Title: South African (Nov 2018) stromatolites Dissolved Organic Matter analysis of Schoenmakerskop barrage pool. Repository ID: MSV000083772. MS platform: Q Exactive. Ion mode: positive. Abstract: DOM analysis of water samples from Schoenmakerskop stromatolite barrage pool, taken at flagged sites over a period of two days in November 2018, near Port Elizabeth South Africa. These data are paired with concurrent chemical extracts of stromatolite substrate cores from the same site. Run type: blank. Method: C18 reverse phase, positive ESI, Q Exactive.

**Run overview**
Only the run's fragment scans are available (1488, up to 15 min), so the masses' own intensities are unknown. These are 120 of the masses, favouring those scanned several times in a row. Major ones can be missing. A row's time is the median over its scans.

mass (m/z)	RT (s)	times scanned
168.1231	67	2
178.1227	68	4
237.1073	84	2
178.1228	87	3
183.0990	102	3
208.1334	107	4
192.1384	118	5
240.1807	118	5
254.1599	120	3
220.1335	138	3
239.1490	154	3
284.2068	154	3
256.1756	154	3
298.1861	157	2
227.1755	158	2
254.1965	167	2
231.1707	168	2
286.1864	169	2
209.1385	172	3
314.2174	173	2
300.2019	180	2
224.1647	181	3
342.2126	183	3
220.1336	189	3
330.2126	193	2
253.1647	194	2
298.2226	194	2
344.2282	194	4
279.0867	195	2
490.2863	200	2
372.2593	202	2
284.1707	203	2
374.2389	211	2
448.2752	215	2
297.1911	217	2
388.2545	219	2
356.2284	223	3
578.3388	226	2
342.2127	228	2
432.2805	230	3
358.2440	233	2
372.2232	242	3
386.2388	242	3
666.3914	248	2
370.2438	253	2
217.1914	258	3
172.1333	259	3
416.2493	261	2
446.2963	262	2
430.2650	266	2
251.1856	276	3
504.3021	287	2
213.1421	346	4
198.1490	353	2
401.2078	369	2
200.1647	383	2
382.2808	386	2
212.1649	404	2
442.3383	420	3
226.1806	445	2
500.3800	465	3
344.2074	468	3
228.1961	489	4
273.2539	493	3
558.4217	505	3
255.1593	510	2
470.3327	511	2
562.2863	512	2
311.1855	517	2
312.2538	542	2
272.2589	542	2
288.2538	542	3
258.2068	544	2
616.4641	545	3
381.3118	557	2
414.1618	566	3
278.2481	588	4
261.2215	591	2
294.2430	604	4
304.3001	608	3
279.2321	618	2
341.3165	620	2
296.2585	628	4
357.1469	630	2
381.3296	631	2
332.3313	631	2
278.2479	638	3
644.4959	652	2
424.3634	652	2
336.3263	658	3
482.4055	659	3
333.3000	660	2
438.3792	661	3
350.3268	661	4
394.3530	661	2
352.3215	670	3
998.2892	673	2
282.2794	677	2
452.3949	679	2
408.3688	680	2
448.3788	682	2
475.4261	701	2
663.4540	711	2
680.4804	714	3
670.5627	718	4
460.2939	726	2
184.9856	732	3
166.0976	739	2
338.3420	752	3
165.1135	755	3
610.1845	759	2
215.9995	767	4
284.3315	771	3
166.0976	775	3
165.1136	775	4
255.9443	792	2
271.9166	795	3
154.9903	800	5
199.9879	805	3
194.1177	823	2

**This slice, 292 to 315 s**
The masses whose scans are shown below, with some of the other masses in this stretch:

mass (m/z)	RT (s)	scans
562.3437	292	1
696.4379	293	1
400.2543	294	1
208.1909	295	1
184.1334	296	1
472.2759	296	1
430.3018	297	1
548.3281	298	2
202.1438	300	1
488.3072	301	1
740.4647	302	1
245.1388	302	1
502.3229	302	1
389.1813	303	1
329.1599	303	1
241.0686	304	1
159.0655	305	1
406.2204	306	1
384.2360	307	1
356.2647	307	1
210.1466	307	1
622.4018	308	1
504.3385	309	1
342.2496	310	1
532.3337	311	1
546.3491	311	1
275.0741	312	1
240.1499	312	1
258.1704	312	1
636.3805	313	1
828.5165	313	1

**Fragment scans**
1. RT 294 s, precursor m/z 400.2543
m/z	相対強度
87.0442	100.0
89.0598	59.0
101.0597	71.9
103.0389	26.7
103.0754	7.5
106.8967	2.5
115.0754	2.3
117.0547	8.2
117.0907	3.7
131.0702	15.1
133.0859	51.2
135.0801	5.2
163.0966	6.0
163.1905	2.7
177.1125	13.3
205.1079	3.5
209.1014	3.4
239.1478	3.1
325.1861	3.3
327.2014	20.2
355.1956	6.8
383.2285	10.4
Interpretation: Likely formula C17H34O9 ([M+NH4]+, ion C17H38NO9+).
Possible structures for C17H34O9 [M+NH4]+ (probability): COCCOCCOCCOCCOCCOCCOCCC(=O)OC (16%) | CCOC(=O)CCOCCOCCOCCOCCOCCOCCO (12%) | other (72%)
Peaks: m/z 383.2285 C17H35O9+ loss of NH3 | m/z 355.1956 C15H31O9+ loss of C2H7N | m/z 327.2014 C14H31O8+ loss of C3H7NO | m/z 177.1125 C8H17O4+ | m/z 163.0966 C7H15O4+ | m/z 135.0801 C9H11O+ | m/z 133.0859 C6H13O3+ | m/z 131.0702 C6H11O3+ | m/z 117.0547 C5H9O3+ | m/z 103.0754 C5H11O2+ | m/z 103.0389 C4H7O3+ | m/z 101.0597 C5H9O2+ | m/z 89.0598 C4H9O2+ | m/z 87.0442 C4H7O2+

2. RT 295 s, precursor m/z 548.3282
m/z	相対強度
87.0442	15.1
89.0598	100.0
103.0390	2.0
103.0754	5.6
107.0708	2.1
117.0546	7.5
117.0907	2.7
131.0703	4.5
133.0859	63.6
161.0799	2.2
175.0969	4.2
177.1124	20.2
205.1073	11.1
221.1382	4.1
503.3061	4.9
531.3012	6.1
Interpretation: Likely formula C23H46O13 ([M+NH4]+, ion C23H50NO13+).
Possible structures for C23H46O13 [M+NH4]+ (probability): O=C(O)CCOCCOCCOCCOCCOCCOCCOCCOCCOCCOCCO (20%) | COC(=O)COCCOCCOCCOCCOCCOCCOCCOCCOCCOCCO (12%) | O=COCCOCCOCCOCCOCCOCCOCCOCCOCCOCCOCCO (in silico) (11%) | other (57%)
Peaks: m/z 531.3012 C23H47O13+ loss of NH3 | m/z 503.3061 C22H47O12+ loss of CH3NO | m/z 221.1382 C10H21O5+ | m/z 205.1073 C9H17O5+ | m/z 177.1124 C8H17O4+ | m/z 175.0969 C8H15O4+ | m/z 133.0859 C6H13O3+ | m/z 131.0703 C6H11O3+ | m/z 117.0546 C5H9O3+ | m/z 103.0754 C5H11O2+ | m/z 89.0598 C4H9O2+ | m/z 87.0442 C4H7O2+

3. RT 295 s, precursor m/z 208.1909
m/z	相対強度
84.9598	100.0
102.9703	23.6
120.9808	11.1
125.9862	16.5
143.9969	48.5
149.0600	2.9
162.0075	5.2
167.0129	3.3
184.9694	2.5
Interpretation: Best ion formula, uncertain: C10H26NO3+. This spectrum alone may not be enough to confirm it. Much of the strong signal is not assigned to this ion.

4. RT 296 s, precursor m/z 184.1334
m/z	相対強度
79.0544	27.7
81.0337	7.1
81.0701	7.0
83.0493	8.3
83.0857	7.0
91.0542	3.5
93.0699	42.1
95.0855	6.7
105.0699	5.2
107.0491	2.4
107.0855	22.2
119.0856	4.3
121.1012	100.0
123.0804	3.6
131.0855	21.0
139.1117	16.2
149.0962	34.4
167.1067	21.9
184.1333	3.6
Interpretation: Ion formula C10H18NO2+; adduct and structure open.
Peaks: m/z 184.1333 C10H18NO2+ precursor | m/z 167.1067 C10H15O2+ loss of NH3 | m/z 149.0962 C10H13O+ loss of H2O + NH3 | m/z 139.1117 C9H15O+ loss of CH3NO | m/z 131.0855 C10H11+ loss of 2 H2O + NH3 | m/z 121.1012 C9H13+ loss of CH5NO2 | m/z 119.0856 C9H11+ | m/z 107.0855 C8H11+ loss of C2H7NO2 | m/z 105.0699 C8H9+ | m/z 95.0855 C7H11+ loss of C3H7NO2 | m/z 93.0699 C7H9+ loss of C3H9NO2 | m/z 83.0857 C6H11+ | m/z 83.0493 C5H7O+ | m/z 81.0701 C6H9+ | m/z 81.0337 C5H5O+ | m/z 79.0544 C6H7+

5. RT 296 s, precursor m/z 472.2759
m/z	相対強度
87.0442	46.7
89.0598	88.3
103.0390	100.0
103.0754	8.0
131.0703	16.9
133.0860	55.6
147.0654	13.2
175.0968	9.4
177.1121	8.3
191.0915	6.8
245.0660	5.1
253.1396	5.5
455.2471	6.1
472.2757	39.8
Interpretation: Likely formula C20H38O11 ([M+NH4]+, ion C20H42NO11+).
Possible structures for C20H38O11 [M+NH4]+ (probability): O=C1COCCOCCOCCOCCOCCOCCOCCOCCOCCO1 (in silico) (15%) | C=COCCOCCOCCOCCOCCOCCOCCOCCOCC(=O)O (3%) | other (82%)
Peaks: m/z 472.2757 C20H42NO11+ precursor | m/z 245.0660 C10H13O7+ | m/z 191.0915 C8H15O5+ | m/z 177.1121 C8H17O4+ | m/z 175.0968 C8H15O4+ | m/z 147.0654 C6H11O4+ | m/z 133.0860 C6H13O3+ | m/z 131.0703 C6H11O3+ | m/z 103.0754 C5H11O2+ | m/z 103.0390 C4H7O3+ | m/z 89.0598 C4H9O2+ | m/z 87.0442 C4H7O2+

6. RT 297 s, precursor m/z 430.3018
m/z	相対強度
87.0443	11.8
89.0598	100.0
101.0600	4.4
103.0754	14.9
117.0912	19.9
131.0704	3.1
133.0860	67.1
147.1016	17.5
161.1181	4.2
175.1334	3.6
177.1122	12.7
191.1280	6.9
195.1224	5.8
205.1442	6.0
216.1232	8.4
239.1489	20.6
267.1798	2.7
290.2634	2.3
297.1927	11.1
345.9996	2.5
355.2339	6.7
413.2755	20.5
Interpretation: Likely formula C19H40O9 ([M+NH4]+, ion C19H44NO9+).
Peaks: m/z 413.2755 C19H41O9+ loss of NH3 | m/z 297.1927 C16H27NO4+• | m/z 239.1489 C10H23O6+ | m/z 216.1232 C10H18NO4+ | m/z 205.1442 C10H21O4+ | m/z 195.1224 C8H19O5+ | m/z 191.1280 C9H19O4+ | m/z 177.1122 C8H17O4+ | m/z 161.1181 C8H17O3+ | m/z 147.1016 C7H15O3+ | m/z 133.0860 C6H13O3+ | m/z 117.0912 C6H13O2+ | m/z 103.0754 C5H11O2+ | m/z 101.0600 C5H9O2+ | m/z 89.0598 C4H9O2+ | m/z 87.0443 C4H7O2+

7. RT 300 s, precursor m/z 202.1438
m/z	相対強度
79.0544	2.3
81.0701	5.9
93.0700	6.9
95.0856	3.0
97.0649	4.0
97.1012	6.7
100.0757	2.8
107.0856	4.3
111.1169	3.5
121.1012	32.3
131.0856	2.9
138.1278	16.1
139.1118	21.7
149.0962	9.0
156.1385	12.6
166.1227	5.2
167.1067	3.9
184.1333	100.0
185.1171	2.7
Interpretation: [M+H]+ of C10H19NO3; best candidate, uncertain: 10-amino-10-oxodecanoic acid, NC(=O)CCCCCCCCC(=O)O.
Possible structures for C10H19NO3 [M+H]+ (probability): 10-amino-10-oxodecanoic acid, NC(=O)CCCCCCCCC(=O)O (62%) | 8-amino-3,6-dimethyl-8-oxooctanoic acid, CC(CCC(C)CC(=O)O)CC(N)=O (8%) | other (30%)
Peaks: m/z 184.1333 C10H18NO2+ loss of H2O | m/z 166.1227 C10H16NO+ loss of 2 H2O | m/z 156.1385 C9H18NO+ loss of CH2O2 | m/z 149.0962 C10H13O+ loss of 2 H2O + NH3 | m/z 139.1118 C9H15O+ loss of CH5NO2 | m/z 138.1278 C9H16N+ loss of CH2O2 + H2O | m/z 121.1012 C9H13+ | m/z 107.0856 C8H11+ | m/z 97.1012 C7H13+ | m/z 93.0700 C7H9+ | m/z 81.0701 C6H9+

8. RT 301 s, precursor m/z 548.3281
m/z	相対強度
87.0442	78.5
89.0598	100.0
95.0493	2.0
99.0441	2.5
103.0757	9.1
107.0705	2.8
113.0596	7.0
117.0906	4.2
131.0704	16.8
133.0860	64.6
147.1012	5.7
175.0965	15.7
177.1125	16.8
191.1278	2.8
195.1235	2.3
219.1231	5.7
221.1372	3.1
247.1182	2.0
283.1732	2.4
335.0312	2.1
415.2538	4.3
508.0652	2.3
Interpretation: Likely formula C23H46O13 ([M+NH4]+, ion C23H50NO13+).
Possible structures for C23H46O13 [M+NH4]+ (probability): COC(=O)COCCOCCOCCOCCOCCOCCOCCOCCOCCOCCO (27%) | O=C(O)CCOCCOCCOCCOCCOCCOCCOCCOCCOCCOCCO (20%) | other (53%)
Peaks: m/z 415.2538 C18H39O10+ | m/z 219.1231 C10H19O5+ | m/z 177.1125 C8H17O4+ | m/z 175.0965 C8H15O4+ | m/z 147.1012 C7H15O3+ | m/z 133.0860 C6H13O3+ | m/z 131.0704 C6H11O3+ | m/z 117.0906 C6H13O2+ | m/z 113.0596 C6H9O2+ | m/z 103.0757 C5H11O2+ | m/z 89.0598 C4H9O2+ | m/z 87.0442 C4H7O2+

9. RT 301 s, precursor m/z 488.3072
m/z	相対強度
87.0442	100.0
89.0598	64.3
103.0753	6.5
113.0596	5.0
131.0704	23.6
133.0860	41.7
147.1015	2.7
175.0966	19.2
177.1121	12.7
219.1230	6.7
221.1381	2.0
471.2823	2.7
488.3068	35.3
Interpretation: Likely formula C21H42O11 ([M+NH4]+, ion C21H46NO11+).
Possible structures (probability): OCCOCCOCCOCCOCCOCCOCCOCCOCCOCC1CO1 as [M+NH4]+ (12%) | COCCOCCOCCOCCOCCOCCOCCOCCOCCC(=O)OC as [M+NH4]+ (9%) | NCOCCOCCOCCOCCOCCOCCOCCOCCOCCOCCO as [M+H]+ (5%) | other (74%)
Peaks: m/z 488.3068 C21H46NO11+ precursor | m/z 219.1230 C10H19O5+ | m/z 177.1121 C8H17O4+ | m/z 175.0966 C8H15O4+ | m/z 133.0860 C6H13O3+ | m/z 131.0704 C6H11O3+ | m/z 113.0596 C6H9O2+ | m/z 103.0753 C5H11O2+ | m/z 89.0598 C4H9O2+ | m/z 87.0442 C4H7O2+

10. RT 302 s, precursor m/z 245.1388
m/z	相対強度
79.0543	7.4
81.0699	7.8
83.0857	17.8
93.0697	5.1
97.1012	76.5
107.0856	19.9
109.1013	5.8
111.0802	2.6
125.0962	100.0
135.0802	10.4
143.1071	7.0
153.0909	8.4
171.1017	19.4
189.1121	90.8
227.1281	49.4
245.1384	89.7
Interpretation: Ion formula C12H21O5+; adduct and structure open.
Peaks: m/z 245.1384 C12H21O5+ precursor | m/z 227.1281 C12H19O4+ loss of H2O | m/z 189.1121 C9H17O4+ loss of C3H4O | m/z 171.1017 C9H15O3+ loss of C3H6O2 | m/z 153.0909 C9H13O2+ loss of C3H8O3 | m/z 143.1071 C8H15O2+ | m/z 135.0802 C9H11O+ | m/z 125.0962 C8H13O+ | m/z 109.1013 C8H13+ | m/z 107.0856 C8H11+ | m/z 97.1012 C7H13+ | m/z 93.0697 C7H9+ | m/z 83.0857 C6H11+ | m/z 81.0699 C6H9+ | m/z 79.0543 C6H7+

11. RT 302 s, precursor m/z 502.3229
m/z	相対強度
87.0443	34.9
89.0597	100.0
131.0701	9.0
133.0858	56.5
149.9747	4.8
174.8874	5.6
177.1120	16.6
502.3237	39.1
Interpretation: Ion formula C22H48NO11+; adduct and structure open.
Possible structures (probability): NCCOCCOCCOCCOCCOCCOCCOCCOCCOCCOCCO as [M+H]+ (14%) | C=COCCOCCOCCOCCOCCOCCOCCOCCOCCOCCO as [M+NH4]+ (14%) | 1,4,7,10,13,16,19,22,25,28,31-undecaoxacyclotritriacontane, C1COCCOCCOCCOCCOCCOCCOCCOCCOCCOCCO1 as [M+NH4]+ (6%) | CC(C)(C)OC(=O)COCCOCCOCCOCCOCCOCCOCCOCCO as [M+NH4]+ (3%) | other (63%)
Peaks: m/z 502.3237 C22H48NO11+ precursor | m/z 177.1120 C8H17O4+ | m/z 133.0858 C6H13O3+ | m/z 131.0701 C6H11O3+ | m/z 89.0597 C4H9O2+ | m/z 87.0443 C4H7O2+

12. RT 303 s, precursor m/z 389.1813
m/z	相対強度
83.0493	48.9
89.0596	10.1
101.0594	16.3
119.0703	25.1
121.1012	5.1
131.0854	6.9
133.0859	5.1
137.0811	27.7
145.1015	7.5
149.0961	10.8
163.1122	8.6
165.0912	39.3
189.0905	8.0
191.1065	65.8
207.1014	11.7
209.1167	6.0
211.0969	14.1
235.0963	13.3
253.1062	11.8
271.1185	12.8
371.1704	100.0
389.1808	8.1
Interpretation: Best ion formula, uncertain: C18H29O9+.
Peaks: m/z 389.1808 C18H29O9+ precursor | m/z 371.1704 C18H27O8+ loss of H2O | m/z 271.1185 C13H19O6+ | m/z 253.1062 C13H17O5+ | m/z 211.0969 C11H15O4+ | m/z 209.1167 C12H17O3+ | m/z 207.1014 C12H15O3+ | m/z 191.1065 C12H15O2+ | m/z 189.0905 C12H13O2+ | m/z 165.0912 C10H13O2+ | m/z 163.1122 C11H15O+ | m/z 149.0961 C10H13O+ | m/z 145.1015 C11H13+ | m/z 137.0811 C5H13O4+ | m/z 133.0859 C6H13O3+ | m/z 131.0854 C10H11+ | m/z 121.1012 C9H13+ | m/z 119.0703 C5H11O3+ | m/z 101.0594 C5H9O2+ | m/z 89.0596 C4H9O2+ | m/z 83.0493 C5H7O+

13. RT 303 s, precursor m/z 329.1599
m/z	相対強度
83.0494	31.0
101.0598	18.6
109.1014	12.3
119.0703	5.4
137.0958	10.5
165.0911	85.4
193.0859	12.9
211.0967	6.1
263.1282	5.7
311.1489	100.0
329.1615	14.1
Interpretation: Likely formula C16H24O7 ([M+H]+, ion C16H25O7+).
Peaks: m/z 329.1615 C16H25O7+ precursor | m/z 311.1489 C16H23O6+ loss of H2O | m/z 263.1282 C15H19O4+ | m/z 211.0967 C11H15O4+ | m/z 193.0859 C11H13O3+ | m/z 165.0911 C10H13O2+ | m/z 137.0958 C9H13O+ | m/z 119.0703 C5H11O3+ | m/z 109.1014 C8H13+ | m/z 101.0598 C5H9O2+ | m/z 83.0494 C5H7O+

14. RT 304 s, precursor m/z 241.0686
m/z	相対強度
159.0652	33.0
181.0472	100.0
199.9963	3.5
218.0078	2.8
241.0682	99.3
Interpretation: C9H14O6, seen as [M+Na]+; assigned to triacetin, CC(=O)OCC(COC(C)=O)OC(C)=O.
Possible structures for C9H14O6 [M+Na]+ (probability): triacetin, CC(=O)OCC(COC(C)=O)OC(C)=O (90%) | other (10%)
Peaks: m/z 241.0682 C9H14NaO6+ precursor | m/z 181.0472 C7H10NaO4+ loss of C2H4O2 | m/z 159.0652 C7H11O4+ loss of C2H3NaO2

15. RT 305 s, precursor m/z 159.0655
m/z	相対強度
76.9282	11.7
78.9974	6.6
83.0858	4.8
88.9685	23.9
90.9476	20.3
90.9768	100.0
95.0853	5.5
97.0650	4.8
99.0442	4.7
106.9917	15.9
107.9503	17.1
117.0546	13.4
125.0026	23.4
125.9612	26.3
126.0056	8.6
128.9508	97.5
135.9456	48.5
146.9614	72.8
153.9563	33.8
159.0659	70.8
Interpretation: Reads as inorganic or metal-containing ion. A better scan would help confirm this.

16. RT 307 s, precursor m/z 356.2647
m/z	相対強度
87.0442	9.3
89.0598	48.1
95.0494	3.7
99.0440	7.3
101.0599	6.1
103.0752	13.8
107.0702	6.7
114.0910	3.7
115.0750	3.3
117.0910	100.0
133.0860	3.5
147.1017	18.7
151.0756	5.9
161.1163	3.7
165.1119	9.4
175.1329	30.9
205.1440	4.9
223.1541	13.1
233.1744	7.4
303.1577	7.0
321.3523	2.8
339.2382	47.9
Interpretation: Likely formula C16H34O7 ([M+NH4]+, ion C16H38NO7+).
Possible structures for C16H34O7 [M+NH4]+ (probability): CC(CO)OCC(C)OCC(C)OCC(C)OCCOCCO (in silico) (14%) | CC(O)COC(C)COC(C)COC(C)COCCOCCO (11%) | OCCCOCCCOCCCOCCCOCCOCCO (in silico) (3%) | other (72%)
Peaks: m/z 339.2382 C16H35O7+ loss of NH3 | m/z 223.1541 C10H23O5+ | m/z 175.1329 C9H19O3+ | m/z 165.1119 C7H17O4+ | m/z 151.0756 C9H11O2+ | m/z 147.1017 C7H15O3+ | m/z 117.0910 C6H13O2+ | m/z 107.0702 C4H11O3+ | m/z 103.0752 C5H11O2+ | m/z 101.0599 C5H9O2+ | m/z 99.0440 C5H7O2+ | m/z 89.0598 C4H9O2+ | m/z 87.0442 C4H7O2+

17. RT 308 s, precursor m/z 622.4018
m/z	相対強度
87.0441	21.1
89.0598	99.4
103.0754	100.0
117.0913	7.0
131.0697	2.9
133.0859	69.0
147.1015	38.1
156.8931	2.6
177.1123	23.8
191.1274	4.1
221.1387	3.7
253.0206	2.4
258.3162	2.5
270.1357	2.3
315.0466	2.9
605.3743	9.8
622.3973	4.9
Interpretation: [M+NH4]+ of C27H56O14; best candidate, uncertain: COCCOCCOCCOCCOCCOCCOCCOCCOCCOCCOCCOCCOCCO.
Possible structures for C27H56O14 [M+NH4]+ (probability): COCCOCCOCCOCCOCCOCCOCCOCCOCCOCCOCCOCCOCCO (64%) | other (36%)
Peaks: m/z 622.3973 C27H60NO14+ precursor | m/z 605.3743 C27H57O14+ loss of NH3 | m/z 191.1274 C9H19O4+ | m/z 177.1123 C8H17O4+ | m/z 147.1015 C7H15O3+ | m/z 133.0859 C6H13O3+ | m/z 117.0913 C6H13O2+ | m/z 103.0754 C5H11O2+ | m/z 89.0598 C4H9O2+ | m/z 87.0441 C4H7O2+

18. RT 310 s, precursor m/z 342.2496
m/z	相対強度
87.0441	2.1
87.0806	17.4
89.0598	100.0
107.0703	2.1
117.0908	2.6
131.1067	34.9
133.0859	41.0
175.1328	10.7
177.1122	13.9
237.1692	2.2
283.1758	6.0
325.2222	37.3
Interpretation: [M+NH4]+ of C15H32O7; best candidate, uncertain: CCCOCCOCCOCCOCCOCCOCCO.
Possible structures for C15H32O7 [M+NH4]+ (probability): CCCOCCOCCOCCOCCOCCOCCO (64%) | other (36%)
Peaks: m/z 325.2222 C15H33O7+ loss of NH3 | m/z 283.1758 C12H27O7+ loss of C3H9N | m/z 177.1122 C8H17O4+ | m/z 175.1328 C9H19O3+ | m/z 133.0859 C6H13O3+ | m/z 131.1067 C7H15O2+ | m/z 89.0598 C4H9O2+ | m/z 87.0806 C5H11O+

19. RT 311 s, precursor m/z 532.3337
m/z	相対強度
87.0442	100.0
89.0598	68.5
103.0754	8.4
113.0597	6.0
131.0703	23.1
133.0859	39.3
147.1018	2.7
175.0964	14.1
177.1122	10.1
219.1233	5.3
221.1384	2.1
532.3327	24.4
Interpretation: Likely formula C23H46O12 ([M+NH4]+, ion C23H50NO12+).
Possible structures for C23H46O12 [M+NH4]+ (probability): CCOC(=O)CCOCCOCCOCCOCCOCCOCCOCCOCCOCCO (13%) | OCCOCCOCCOCCOCCOCCOCCOCCOCCOCCOCC1CO1 (9%) | COCCOCCOCCOCCOCCOCCOCCOCCOCCOCCC(=O)OC (4%) | other (74%)
Peaks: m/z 532.3327 C23H50NO12+ precursor | m/z 219.1233 C10H19O5+ | m/z 177.1122 C8H17O4+ | m/z 175.0964 C8H15O4+ | m/z 133.0859 C6H13O3+ | m/z 131.0703 C6H11O3+ | m/z 113.0597 C6H9O2+ | m/z 103.0754 C5H11O2+ | m/z 89.0598 C4H9O2+ | m/z 87.0442 C4H7O2+

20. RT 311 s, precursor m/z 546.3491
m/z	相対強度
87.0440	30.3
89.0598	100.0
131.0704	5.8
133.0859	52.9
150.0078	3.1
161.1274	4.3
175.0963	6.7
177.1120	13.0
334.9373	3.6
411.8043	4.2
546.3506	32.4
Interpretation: Likely formula C24H48O12 ([M+NH4]+, ion C24H52NO12+). Class: Organooxygen compounds.
Possible structures (probability): C=COCCOCCOCCOCCOCCOCCOCCOCCOCCOCCOCCO as [M+NH4]+ (32%) | C1COCCOCCOCCOCCOCCOCCOCCOCCOCCOCCOCCO1 as [M+NH4]+ (7%) | NCCOCCOCCOCCOCCOCCOCCOCCOCCOCCOCCOCCO as [M+H]+ (5%) | C=CCOCC(O)COCCOCCOCCOCCOCCOCCOCCOCCOCCO as [M+NH4]+ (in silico) (3%) | other (53%)
Peaks: m/z 546.3506 C24H52NO12+ precursor | m/z 177.1120 C8H17O4+ | m/z 175.0963 C8H15O4+ | m/z 133.0859 C6H13O3+ | m/z 131.0704 C6H11O3+ | m/z 89.0598 C4H9O2+ | m/z 87.0440 C4H7O2+

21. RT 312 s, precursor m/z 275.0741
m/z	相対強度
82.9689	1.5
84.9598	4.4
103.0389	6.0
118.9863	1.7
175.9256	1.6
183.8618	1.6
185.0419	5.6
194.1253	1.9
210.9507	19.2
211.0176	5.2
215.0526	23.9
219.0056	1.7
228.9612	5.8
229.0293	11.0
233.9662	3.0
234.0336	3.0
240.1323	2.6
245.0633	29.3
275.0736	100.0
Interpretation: Best ion formula, uncertain: C9H16NaO8+.
Possible structures for C9H16O8 [M+Na]+ (probability): acetyloxymethoxymethoxymethoxymethoxymethyl acetate, CC(=O)OCOCOCOCOCOC(C)=O (35%) | CC(=O)OCOCOC(CO)CC(=O)OCO (4%) | other (61%)
Peaks: m/z 275.0736 C9H16NaO8+ precursor | m/z 245.0633 C8H14NaO7+ loss of CH2O | m/z 215.0526 C7H12NaO6+ loss of C2H4O2 | m/z 185.0419 C6H10NaO5+ loss of C3H6O3 | m/z 103.0389 C4H7O3+

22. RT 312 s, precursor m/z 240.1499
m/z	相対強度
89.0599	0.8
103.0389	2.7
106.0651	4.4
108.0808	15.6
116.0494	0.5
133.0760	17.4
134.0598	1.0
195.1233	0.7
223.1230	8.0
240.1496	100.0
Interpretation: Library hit: Ditolylguanidine; C15H17N3; [M+H]+; Cc1ccccc1N=C(N)Nc1ccccc1C. No standard was run, so an isomer is possible.
Peaks: m/z 240.1496 C15H18N3+ precursor | m/z 223.1230 C15H15N2+ loss of NH3 | m/z 133.0760 C8H9N2+ (piece *C(N)=Nc1ccccc1C) | m/z 116.0494 C8H6N+ | m/z 108.0808 C7H10N+ (piece *Nc1ccccc1C) | m/z 106.0651 C7H8N+ (piece *Nc1ccccc1C)

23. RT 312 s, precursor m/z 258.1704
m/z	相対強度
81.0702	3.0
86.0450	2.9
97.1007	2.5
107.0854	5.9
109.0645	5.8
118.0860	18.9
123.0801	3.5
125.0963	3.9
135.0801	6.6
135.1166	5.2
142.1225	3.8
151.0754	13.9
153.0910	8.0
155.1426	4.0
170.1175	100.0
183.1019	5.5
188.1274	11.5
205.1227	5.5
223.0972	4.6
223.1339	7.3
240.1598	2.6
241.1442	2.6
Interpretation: Ion formula C13H24NO4+; adduct and structure open.
Peaks: m/z 223.1339 C13H19O3+ loss of H2O + NH3 | m/z 205.1227 C13H17O2+ loss of 2 H2O + NH3 | m/z 188.1274 C9H18NO3+ loss of C4H6O | m/z 183.1019 C10H15O3+ loss of C3H9NO | m/z 170.1175 C9H16NO2+ loss of C4H8O2 | m/z 153.0910 C9H13O2+ | m/z 135.1166 C10H15+ | m/z 135.0801 C9H11O+ | m/z 109.0645 C7H9O+ | m/z 107.0854 C8H11+

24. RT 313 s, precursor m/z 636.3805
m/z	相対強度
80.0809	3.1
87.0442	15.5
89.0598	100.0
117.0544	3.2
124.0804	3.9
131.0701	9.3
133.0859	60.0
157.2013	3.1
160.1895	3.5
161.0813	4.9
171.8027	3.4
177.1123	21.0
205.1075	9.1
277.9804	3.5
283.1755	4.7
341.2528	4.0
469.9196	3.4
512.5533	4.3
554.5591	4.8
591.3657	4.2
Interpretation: Likely formula C27H54O15 ([M+NH4]+, ion C27H58NO15+). Class: Carboxylic acids and derivatives.
Possible structures for C27H54O15 [M+NH4]+ (probability): O=C(O)CCOCCOCCOCCOCCOCCOCCOCCOCCOCCOCCOCCOCCO (18%) | COC(=O)COCCOCCOCCOCCOCCOCCOCCOCCOCCOCCOCCOCCO (13%) | O=COCCOCCOCCOCCOCCOCCOCCOCCOCCOCCOCCOCCOCCO (in silico) (5%) | other (64%)
Peaks: m/z 283.1755 C12H27O7+ | m/z 205.1075 C9H17O5+ | m/z 177.1123 C8H17O4+ | m/z 161.0813 C7H13O4+ | m/z 133.0859 C6H13O3+ | m/z 131.0701 C6H11O3+ | m/z 89.0598 C4H9O2+ | m/z 87.0442 C4H7O2+

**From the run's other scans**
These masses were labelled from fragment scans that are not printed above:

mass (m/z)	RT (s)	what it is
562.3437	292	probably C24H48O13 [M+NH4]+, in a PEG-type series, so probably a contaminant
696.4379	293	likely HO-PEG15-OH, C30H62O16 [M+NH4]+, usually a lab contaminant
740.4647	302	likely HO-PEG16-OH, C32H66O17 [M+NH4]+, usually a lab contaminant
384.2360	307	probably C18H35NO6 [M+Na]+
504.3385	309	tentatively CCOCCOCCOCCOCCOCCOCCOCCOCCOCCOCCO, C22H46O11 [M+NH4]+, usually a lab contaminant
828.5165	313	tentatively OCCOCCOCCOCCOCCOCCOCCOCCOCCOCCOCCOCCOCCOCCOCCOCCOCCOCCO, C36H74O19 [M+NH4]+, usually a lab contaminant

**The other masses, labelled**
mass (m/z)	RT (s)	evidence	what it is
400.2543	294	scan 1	probably C17H34O9 [M+NH4]+, in a PEG-type series, so probably a contaminant
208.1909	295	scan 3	tentatively C10H26NO3+ (the spectrum may be mixed)
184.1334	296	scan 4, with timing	probably [M+H-H2O]+ of the molecule that gives 202.1438 (tentatively 10-amino-10-oxodecanoic acid)
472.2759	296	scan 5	probably C20H38O11 [M+NH4]+, in a PEG-type series, so probably a contaminant
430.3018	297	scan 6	probably C19H40O9 [M+NH4]+, in a PEG-type series, so probably a contaminant
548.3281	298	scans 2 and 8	probably C23H46O13 [M+NH4]+, in a PEG-type series, so probably a contaminant
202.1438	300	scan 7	tentatively 10-amino-10-oxodecanoic acid, C10H19NO3 [M+H]+
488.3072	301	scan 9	probably C21H42O11 [M+NH4]+, in a PEG-type series, so probably a contaminant
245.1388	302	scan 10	C12H21O5+
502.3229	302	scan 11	C22H48NO11+, in a PEG-type series, so probably a contaminant
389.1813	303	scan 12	tentatively C18H29O9+
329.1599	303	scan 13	probably C16H24O7 [M+H]+
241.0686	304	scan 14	triacetin, C9H14O6 [M+Na]+
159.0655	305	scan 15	probably an inorganic or metal-containing ion
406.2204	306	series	likely an ethoxylated polymer, in a series with steps of C2H4O
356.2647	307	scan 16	probably C16H34O7 [M+NH4]+
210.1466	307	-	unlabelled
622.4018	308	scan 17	tentatively COCCOCCOCCOCCOCCOCCOCCOCCOCCOCCOCCOCCOCCO, C27H56O14 [M+NH4]+, usually a lab contaminant
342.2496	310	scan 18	tentatively CCCOCCOCCOCCOCCOCCOCCO, C15H32O7 [M+NH4]+, usually a lab contaminant
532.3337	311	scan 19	probably C23H46O12 [M+NH4]+, in a PEG-type series, so probably a contaminant
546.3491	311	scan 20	probably C24H48O12 [M+NH4]+, in a PEG-type series, so probably a contaminant
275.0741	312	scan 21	tentatively C9H16NaO8+
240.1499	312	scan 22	putatively Ditolylguanidine, C15H17N3 [M+H]+, usually a lab contaminant
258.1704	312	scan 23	C13H24NO4+
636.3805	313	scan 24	probably C27H54O15 [M+NH4]+

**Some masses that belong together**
- At 300 s, 2 masses probably come from one molecule, tentatively 10-amino-10-oxodecanoic acid (C10H19NO3): 202.1438 [M+H]+ and 184.1334 [M+H-H2O]+.